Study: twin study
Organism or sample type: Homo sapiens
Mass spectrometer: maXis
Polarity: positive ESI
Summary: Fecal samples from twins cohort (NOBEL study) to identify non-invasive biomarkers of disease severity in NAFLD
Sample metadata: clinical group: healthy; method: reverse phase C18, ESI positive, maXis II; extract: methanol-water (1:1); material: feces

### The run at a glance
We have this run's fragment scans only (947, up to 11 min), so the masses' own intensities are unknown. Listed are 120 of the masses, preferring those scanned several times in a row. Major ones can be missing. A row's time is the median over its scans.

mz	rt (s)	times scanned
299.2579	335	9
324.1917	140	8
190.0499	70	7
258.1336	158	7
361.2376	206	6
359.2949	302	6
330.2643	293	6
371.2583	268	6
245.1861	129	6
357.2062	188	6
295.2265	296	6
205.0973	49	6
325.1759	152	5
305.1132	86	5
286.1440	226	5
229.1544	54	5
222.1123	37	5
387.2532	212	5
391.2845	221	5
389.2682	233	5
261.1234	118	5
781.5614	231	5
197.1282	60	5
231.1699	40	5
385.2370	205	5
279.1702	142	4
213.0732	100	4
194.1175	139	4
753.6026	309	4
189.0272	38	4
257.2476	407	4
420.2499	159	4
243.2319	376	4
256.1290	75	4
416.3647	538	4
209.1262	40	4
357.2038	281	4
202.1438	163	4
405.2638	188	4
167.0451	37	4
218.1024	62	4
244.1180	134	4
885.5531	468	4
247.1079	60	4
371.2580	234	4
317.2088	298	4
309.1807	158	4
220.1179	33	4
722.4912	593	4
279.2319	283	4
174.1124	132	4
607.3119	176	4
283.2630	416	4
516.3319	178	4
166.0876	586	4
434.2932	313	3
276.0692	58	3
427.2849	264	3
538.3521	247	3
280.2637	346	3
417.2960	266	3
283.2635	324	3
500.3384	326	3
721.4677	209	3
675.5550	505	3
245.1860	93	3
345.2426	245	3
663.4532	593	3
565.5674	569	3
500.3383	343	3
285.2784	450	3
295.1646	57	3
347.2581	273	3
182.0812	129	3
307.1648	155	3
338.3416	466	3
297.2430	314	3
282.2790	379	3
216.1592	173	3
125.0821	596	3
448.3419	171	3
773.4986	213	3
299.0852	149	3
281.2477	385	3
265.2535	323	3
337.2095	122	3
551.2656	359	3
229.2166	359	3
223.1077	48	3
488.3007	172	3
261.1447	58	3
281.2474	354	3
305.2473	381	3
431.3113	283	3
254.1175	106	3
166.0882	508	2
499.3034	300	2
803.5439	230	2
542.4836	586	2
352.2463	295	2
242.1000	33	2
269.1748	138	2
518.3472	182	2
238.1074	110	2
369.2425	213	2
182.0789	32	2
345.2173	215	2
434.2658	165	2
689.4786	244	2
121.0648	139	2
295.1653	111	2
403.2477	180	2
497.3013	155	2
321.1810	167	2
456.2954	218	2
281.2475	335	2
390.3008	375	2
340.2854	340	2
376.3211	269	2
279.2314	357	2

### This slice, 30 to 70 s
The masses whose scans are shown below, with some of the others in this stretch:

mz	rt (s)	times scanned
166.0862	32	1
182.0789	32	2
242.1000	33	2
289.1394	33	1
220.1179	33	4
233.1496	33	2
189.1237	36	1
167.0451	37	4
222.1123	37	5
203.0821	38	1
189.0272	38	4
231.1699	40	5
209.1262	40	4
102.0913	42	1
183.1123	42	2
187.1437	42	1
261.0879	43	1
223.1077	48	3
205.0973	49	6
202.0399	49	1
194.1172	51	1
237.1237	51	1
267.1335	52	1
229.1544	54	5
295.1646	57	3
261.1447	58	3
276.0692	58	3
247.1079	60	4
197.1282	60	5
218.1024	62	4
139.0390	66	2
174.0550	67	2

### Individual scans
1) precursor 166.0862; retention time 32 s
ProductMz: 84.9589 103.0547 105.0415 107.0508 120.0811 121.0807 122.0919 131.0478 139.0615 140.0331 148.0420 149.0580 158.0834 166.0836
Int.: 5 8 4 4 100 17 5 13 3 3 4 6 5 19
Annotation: [M+H]+ of C9H11NO2, probably Phenylalanine, NC(Cc1ccccc1)C(=O)O. Confidence 0.84. Class: Carboxylic acids and derivatives. This scan alone may not settle the call.
Structure candidates for C9H11NO2 [M+H]+, most likely first: Phenylalanine, NC(Cc1ccccc1)C(=O)O: 0.84; something else: 0.16
Peak assignments: 103.0547 C8H7+; 120.0811 C8H10N+ phenylalanine immonium

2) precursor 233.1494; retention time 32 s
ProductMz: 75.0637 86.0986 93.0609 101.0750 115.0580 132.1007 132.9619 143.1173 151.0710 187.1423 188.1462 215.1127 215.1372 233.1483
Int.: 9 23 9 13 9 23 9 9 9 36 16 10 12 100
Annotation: Tentative composition C10H21N2O4+.

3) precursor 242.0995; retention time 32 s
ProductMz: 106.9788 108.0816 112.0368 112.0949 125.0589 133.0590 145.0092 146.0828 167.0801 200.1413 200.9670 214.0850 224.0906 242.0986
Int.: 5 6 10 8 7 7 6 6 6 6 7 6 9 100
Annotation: The ion is C9H17NNaO5+. Another ion of the same compound would help confirm this.

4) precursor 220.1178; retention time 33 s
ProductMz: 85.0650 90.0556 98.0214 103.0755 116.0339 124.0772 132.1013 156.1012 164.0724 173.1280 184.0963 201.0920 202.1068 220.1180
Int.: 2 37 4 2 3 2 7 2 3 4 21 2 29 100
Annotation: [M+H]+ of C9H17NO5. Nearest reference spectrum pantothenic acid, CC(C)(CO)C(O)C(=O)NCCC(=O)O; the fit is partial, so an isomer is as likely. (Organic oxygen compounds > Organooxygen compounds).
Peak assignments: 85.0650 C5H9O+; 90.0556 C3H8NO2+; 103.0755 C5H11O2+; 116.0339 C4H6NO3+; 156.1012 C8H14NO2+; 184.0963 C9H14NO3+; 202.1068 C9H16NO4+; 220.1180 C9H18NO5+ precursor

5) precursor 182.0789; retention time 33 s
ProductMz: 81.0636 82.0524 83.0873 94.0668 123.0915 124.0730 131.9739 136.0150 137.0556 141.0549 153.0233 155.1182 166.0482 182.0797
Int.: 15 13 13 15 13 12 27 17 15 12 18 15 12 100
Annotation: The ion is C7H13NNaO3+. Another ion of the same compound would help confirm this.

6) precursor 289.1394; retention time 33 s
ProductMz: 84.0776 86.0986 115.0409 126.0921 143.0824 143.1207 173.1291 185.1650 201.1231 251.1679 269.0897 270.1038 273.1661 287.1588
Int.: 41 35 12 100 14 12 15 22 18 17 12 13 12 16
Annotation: Mass differences fit C6H10O4 to 143.0824. Fragments with one fitting formula: 126.0921 C7H12NO+.

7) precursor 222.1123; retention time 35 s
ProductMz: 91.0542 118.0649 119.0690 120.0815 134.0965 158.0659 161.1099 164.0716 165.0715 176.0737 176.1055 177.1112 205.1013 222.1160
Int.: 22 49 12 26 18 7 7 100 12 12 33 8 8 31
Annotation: The ion is C12H16NO3+. This scan alone may not settle the call.

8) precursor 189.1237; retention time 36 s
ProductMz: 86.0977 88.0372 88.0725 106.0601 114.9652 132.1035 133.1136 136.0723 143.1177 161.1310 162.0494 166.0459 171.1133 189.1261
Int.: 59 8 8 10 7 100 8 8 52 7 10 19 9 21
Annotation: The ion is C8H17N2O3+. This scan alone may not settle the call.

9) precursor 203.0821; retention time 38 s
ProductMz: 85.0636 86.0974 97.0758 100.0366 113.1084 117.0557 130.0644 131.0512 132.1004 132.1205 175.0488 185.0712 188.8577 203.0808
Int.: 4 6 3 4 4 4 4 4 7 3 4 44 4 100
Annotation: Ion C11H11N2O2+, likely [M+H]+ of C11H10N2O2; structure open. Confidence 0.84.
Structure candidates for C11H10N2O2 [M+H]+, most likely first: Vasicinone, O=c1c2ccccc2nc2n1CCC2O: 0.22; something else: 0.78
Peak assignments: 130.0644 C9H8N+; 185.0712 C11H9N2O+; 203.0808 C11H11N2O2+ precursor

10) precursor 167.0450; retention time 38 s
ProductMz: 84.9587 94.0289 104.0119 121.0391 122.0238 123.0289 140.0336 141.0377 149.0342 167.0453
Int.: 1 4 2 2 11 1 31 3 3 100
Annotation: [M+H]+ of C7H6N2O3, probably 6-carbamoylpyridine-2-carboxylic acid, NC(=O)c1cccc(C(=O)O)n1. Confidence 0.72. Class: Pyridines and derivatives.
Structure candidates for C7H6N2O3 [M+H]+, most likely first: 6-carbamoylpyridine-2-carboxylic acid, NC(=O)c1cccc(C(=O)O)n1: 0.72; something else: 0.28
Peak assignments: 94.0289 C5H4NO+; 121.0391 C6H5N2O+; 122.0238 C6H4NO2+; 140.0336 C6H6NO3+; 149.0342 C7H5N2O2+; 167.0453 C7H7N2O3+ precursor

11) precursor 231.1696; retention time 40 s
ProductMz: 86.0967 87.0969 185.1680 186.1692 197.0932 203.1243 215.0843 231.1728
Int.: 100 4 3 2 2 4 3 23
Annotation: Likely ValylIsoleucine, CCC(C)C(NC(=O)C(N)C(C)C)C(=O)O or a close isomer (C11H22N2O3, [M+H]+). This scan alone may not settle the call. Confidence 0.72.
Peak assignments: 86.0967 C5H12N+; 231.1728 C11H23N2O3+ precursor

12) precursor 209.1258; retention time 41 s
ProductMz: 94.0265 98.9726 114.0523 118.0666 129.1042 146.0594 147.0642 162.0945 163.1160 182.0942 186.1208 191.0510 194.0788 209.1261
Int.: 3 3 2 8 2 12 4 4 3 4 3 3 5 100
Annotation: The ion is C9H18N2NaO2+. Another ion of the same compound would help confirm this.

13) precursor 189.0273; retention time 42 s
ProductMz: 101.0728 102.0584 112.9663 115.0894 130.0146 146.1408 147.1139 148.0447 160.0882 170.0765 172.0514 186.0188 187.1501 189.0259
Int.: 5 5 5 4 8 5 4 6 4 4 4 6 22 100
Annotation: Elutes with scan 10, and together they fit one molecule, C7H6N2O3, as [M+H]+ there and [M+Na]+ here. So this ion is probably C7H6N2NaO3+.

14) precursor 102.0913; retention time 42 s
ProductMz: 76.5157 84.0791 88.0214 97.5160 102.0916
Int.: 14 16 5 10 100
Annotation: Tentative composition C5H12NO+.

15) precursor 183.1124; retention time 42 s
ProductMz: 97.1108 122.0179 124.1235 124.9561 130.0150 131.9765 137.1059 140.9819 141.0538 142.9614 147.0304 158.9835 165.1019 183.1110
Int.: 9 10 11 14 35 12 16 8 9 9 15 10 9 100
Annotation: Mass differences fit H2O to 165.1019, CH2O2 to 137.1059.

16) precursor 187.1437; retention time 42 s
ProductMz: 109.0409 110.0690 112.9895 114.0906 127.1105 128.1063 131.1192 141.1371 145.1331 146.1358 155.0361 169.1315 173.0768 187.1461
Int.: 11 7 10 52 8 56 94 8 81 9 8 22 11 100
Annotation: Mass differences fit C2H2O to 145.1331.

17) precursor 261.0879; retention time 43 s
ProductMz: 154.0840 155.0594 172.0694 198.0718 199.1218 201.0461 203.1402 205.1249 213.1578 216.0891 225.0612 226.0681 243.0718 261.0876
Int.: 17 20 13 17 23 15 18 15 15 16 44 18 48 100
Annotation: Unknown.

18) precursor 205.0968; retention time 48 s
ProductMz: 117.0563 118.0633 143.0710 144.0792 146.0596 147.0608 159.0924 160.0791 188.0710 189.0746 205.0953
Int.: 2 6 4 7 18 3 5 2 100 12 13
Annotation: [M+H]+ of C11H12N2O2, probably Tryptophan, NC(Cc1c[nH]c2ccccc12)C(=O)O. This scan alone may not settle the call. Confidence 0.87.
Structure candidates for C11H12N2O2 [M+H]+, most likely first: Tryptophan, NC(Cc1c[nH]c2ccccc12)C(=O)O: 0.87; something else: 0.13
Peak assignments: 146.0596 C9H8NO+; 159.0924 C10H11N2+ tryptophan immonium; 188.0710 C11H10NO2+; 205.0953 C11H13N2O2+ precursor

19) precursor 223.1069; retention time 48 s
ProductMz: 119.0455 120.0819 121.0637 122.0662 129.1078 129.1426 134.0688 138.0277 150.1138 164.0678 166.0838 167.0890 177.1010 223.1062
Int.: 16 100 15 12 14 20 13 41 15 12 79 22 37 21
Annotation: Tentative composition C11H15N2O3+.

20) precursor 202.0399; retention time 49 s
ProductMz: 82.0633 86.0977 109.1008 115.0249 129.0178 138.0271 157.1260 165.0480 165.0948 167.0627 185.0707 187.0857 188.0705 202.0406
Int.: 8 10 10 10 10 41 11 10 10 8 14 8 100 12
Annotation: Not annotated.

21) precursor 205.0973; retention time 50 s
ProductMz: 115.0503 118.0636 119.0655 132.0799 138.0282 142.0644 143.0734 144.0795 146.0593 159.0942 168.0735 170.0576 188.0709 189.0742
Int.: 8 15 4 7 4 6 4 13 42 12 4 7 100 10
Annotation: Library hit: Tryptophan; C11H12N2O2; [M+H]+; NC(Cc1c[nH]c2ccccc12)C(=O)O. The spectrum does not separate it from O=C(O)CNCc1c[nH]c2ccccc12.
Peak assignments: 115.0503 C4H7N2O2+; 132.0799 C9H10N+; 142.0644 C10H8N+; 146.0593 C9H8NO+; 188.0709 C11H10NO2+

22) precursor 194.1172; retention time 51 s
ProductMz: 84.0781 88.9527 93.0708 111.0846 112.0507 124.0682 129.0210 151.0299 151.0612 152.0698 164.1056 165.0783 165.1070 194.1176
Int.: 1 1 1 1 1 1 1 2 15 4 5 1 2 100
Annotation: Ion C11H16NO2+, likely [M+H]+ of C11H15NO2; structure open.

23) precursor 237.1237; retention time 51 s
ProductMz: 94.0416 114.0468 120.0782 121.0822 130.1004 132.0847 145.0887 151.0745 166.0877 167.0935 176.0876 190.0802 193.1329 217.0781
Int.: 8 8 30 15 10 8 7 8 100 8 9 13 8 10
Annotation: Ion C12H17N2O3+, likely [M+H]+ of C12H16N2O3; structure open.

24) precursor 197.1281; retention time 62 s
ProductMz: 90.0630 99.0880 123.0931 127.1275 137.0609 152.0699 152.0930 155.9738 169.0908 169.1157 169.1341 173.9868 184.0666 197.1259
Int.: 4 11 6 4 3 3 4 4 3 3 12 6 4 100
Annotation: Mass differences fit CO to 169.1341, C2H7N to 152.0699. Fragments with one fitting formula: 169.1341 C9H17N2O+.

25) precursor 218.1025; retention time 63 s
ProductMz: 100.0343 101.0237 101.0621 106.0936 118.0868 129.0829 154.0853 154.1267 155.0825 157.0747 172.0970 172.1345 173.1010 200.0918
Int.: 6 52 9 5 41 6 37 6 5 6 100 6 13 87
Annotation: [M+H]+ of C9H15NO5; best candidate, uncertain: 2-(3-carboxypropanoylamino)-3-methylbutanoic acid, CC(C)C(NC(=O)CCC(=O)O)C(=O)O. Confidence 0.70. Class: Carboxylic acids and derivatives.
Structure candidates for C9H15NO5 [M+H]+, most likely first: 2-(3-carboxypropanoylamino)-3-methylbutanoic acid, CC(C)C(NC(=O)CCC(=O)O)C(=O)O: 0.70; something else: 0.30
Peak assignments: 101.0237 C4H5O3+; 118.0868 C5H12NO2+; 154.0853 C8H12NO2+; 172.0970 C8H14NO3+; 200.0918 C9H14NO4+

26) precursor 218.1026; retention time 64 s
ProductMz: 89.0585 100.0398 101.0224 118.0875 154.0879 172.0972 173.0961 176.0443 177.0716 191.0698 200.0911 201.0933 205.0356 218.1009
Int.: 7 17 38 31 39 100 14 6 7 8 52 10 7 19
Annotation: [M+H]+ of C9H15NO5; best candidate, uncertain: 2-(3-carboxypropanoylamino)-3-methylbutanoic acid, CC(C)C(NC(=O)CCC(=O)O)C(=O)O. Confidence 0.55. Class: Carboxylic acids and derivatives. This scan alone may not settle the call.
Structure candidates for C9H15NO5 [M+H]+, most likely first: 2-(3-carboxypropanoylamino)-3-methylbutanoic acid, CC(C)C(NC(=O)CCC(=O)O)C(=O)O: 0.55; something else: 0.45
Peak assignments: 100.0398 C4H6NO2+; 101.0224 C4H5O3+; 172.0972 C8H14NO3+; 200.0911 C9H14NO4+; 218.1009 C9H16NO5+ precursor

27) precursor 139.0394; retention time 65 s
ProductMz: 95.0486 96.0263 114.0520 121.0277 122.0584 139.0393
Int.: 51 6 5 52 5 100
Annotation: Ion C7H7O3+, likely [M+H]+ of C7H6O3; structure open. Confidence 0.92.
Structure candidates for C7H6O3 [M+H]+, most likely first: 4-Hydroxybenzoic acid, O=C(O)c1ccc(O)cc1: 0.11; something else: 0.89
Peak assignments: 95.0486 C6H7O+; 121.0277 C7H5O2+; 139.0393 C7H7O3+ precursor

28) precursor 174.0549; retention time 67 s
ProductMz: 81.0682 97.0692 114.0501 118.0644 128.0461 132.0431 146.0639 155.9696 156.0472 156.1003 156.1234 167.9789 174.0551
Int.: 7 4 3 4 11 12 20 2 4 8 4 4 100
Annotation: Ion C10H8NO2+, likely [M+H]+ of C10H7NO2; structure open.

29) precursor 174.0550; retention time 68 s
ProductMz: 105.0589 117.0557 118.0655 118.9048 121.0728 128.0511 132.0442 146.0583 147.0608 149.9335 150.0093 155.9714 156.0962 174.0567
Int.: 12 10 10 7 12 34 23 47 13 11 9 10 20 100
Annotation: Mass differences fit C2H2O to 132.0442. Fragments with one fitting formula: 118.0655 C8H8N+.

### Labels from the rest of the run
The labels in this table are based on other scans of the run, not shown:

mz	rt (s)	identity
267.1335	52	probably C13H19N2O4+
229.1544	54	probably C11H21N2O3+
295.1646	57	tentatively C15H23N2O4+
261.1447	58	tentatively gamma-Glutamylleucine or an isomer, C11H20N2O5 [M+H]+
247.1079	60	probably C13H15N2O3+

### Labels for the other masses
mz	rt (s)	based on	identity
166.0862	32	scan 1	likely Phenylalanine, C9H11NO2 [M+H]+
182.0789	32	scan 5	probably C7H13NNaO3+
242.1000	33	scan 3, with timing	probably [M+Na]+ of the molecule that gives 220.1179 (tentatively pantothenic acid or an isomer)
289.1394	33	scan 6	not assigned
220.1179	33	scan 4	tentatively pantothenic acid or an isomer, C9H17NO5 [M+H]+
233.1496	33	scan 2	tentatively C10H21N2O4+
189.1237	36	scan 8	probably C8H17N2O3+
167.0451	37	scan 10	likely 6-carbamoylpyridine-2-carboxylic acid, C7H6N2O3 [M+H]+
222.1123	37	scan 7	probably C12H16NO3+
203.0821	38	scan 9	probably C11H10N2O2 [M+H]+
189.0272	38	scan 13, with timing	probably [M+Na]+ of the molecule that gives 167.0451 (likely 6-carbamoylpyridine-2-carboxylic acid)
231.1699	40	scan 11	likely ValylIsoleucine or an isomer, C11H22N2O3 [M+H]+
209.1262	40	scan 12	probably C9H18N2NaO2+
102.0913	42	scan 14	tentatively C5H12NO+
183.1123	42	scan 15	not assigned
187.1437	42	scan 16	not assigned
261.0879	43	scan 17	not assigned
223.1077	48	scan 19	tentatively C11H15N2O3+
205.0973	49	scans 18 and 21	likely Tryptophan, C11H12N2O2 [M+H]+
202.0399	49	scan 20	not assigned
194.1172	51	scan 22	probably C11H15NO2 [M+H]+
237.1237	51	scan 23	probably C12H16N2O3 [M+H]+
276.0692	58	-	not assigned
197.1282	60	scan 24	not assigned
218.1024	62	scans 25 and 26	tentatively 2-(3-carboxypropanoylamino)-3-methylbutanoic acid, C9H15NO5 [M+H]+
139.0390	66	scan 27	probably C7H6O3 [M+H]+
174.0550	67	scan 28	probably C10H7NO2 [M+H]+

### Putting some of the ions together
- At 33 s, 2 masses probably come from one molecule, tentatively pantothenic acid or an isomer (C9H17NO5): 220.1179 [M+H]+ and 242.1000 [M+Na]+.
- At 37 s, 2 masses probably come from one molecule, likely 6-carbamoylpyridine-2-carboxylic acid (C7H6N2O3): 167.0451 [M+H]+ and 189.0272 [M+Na]+.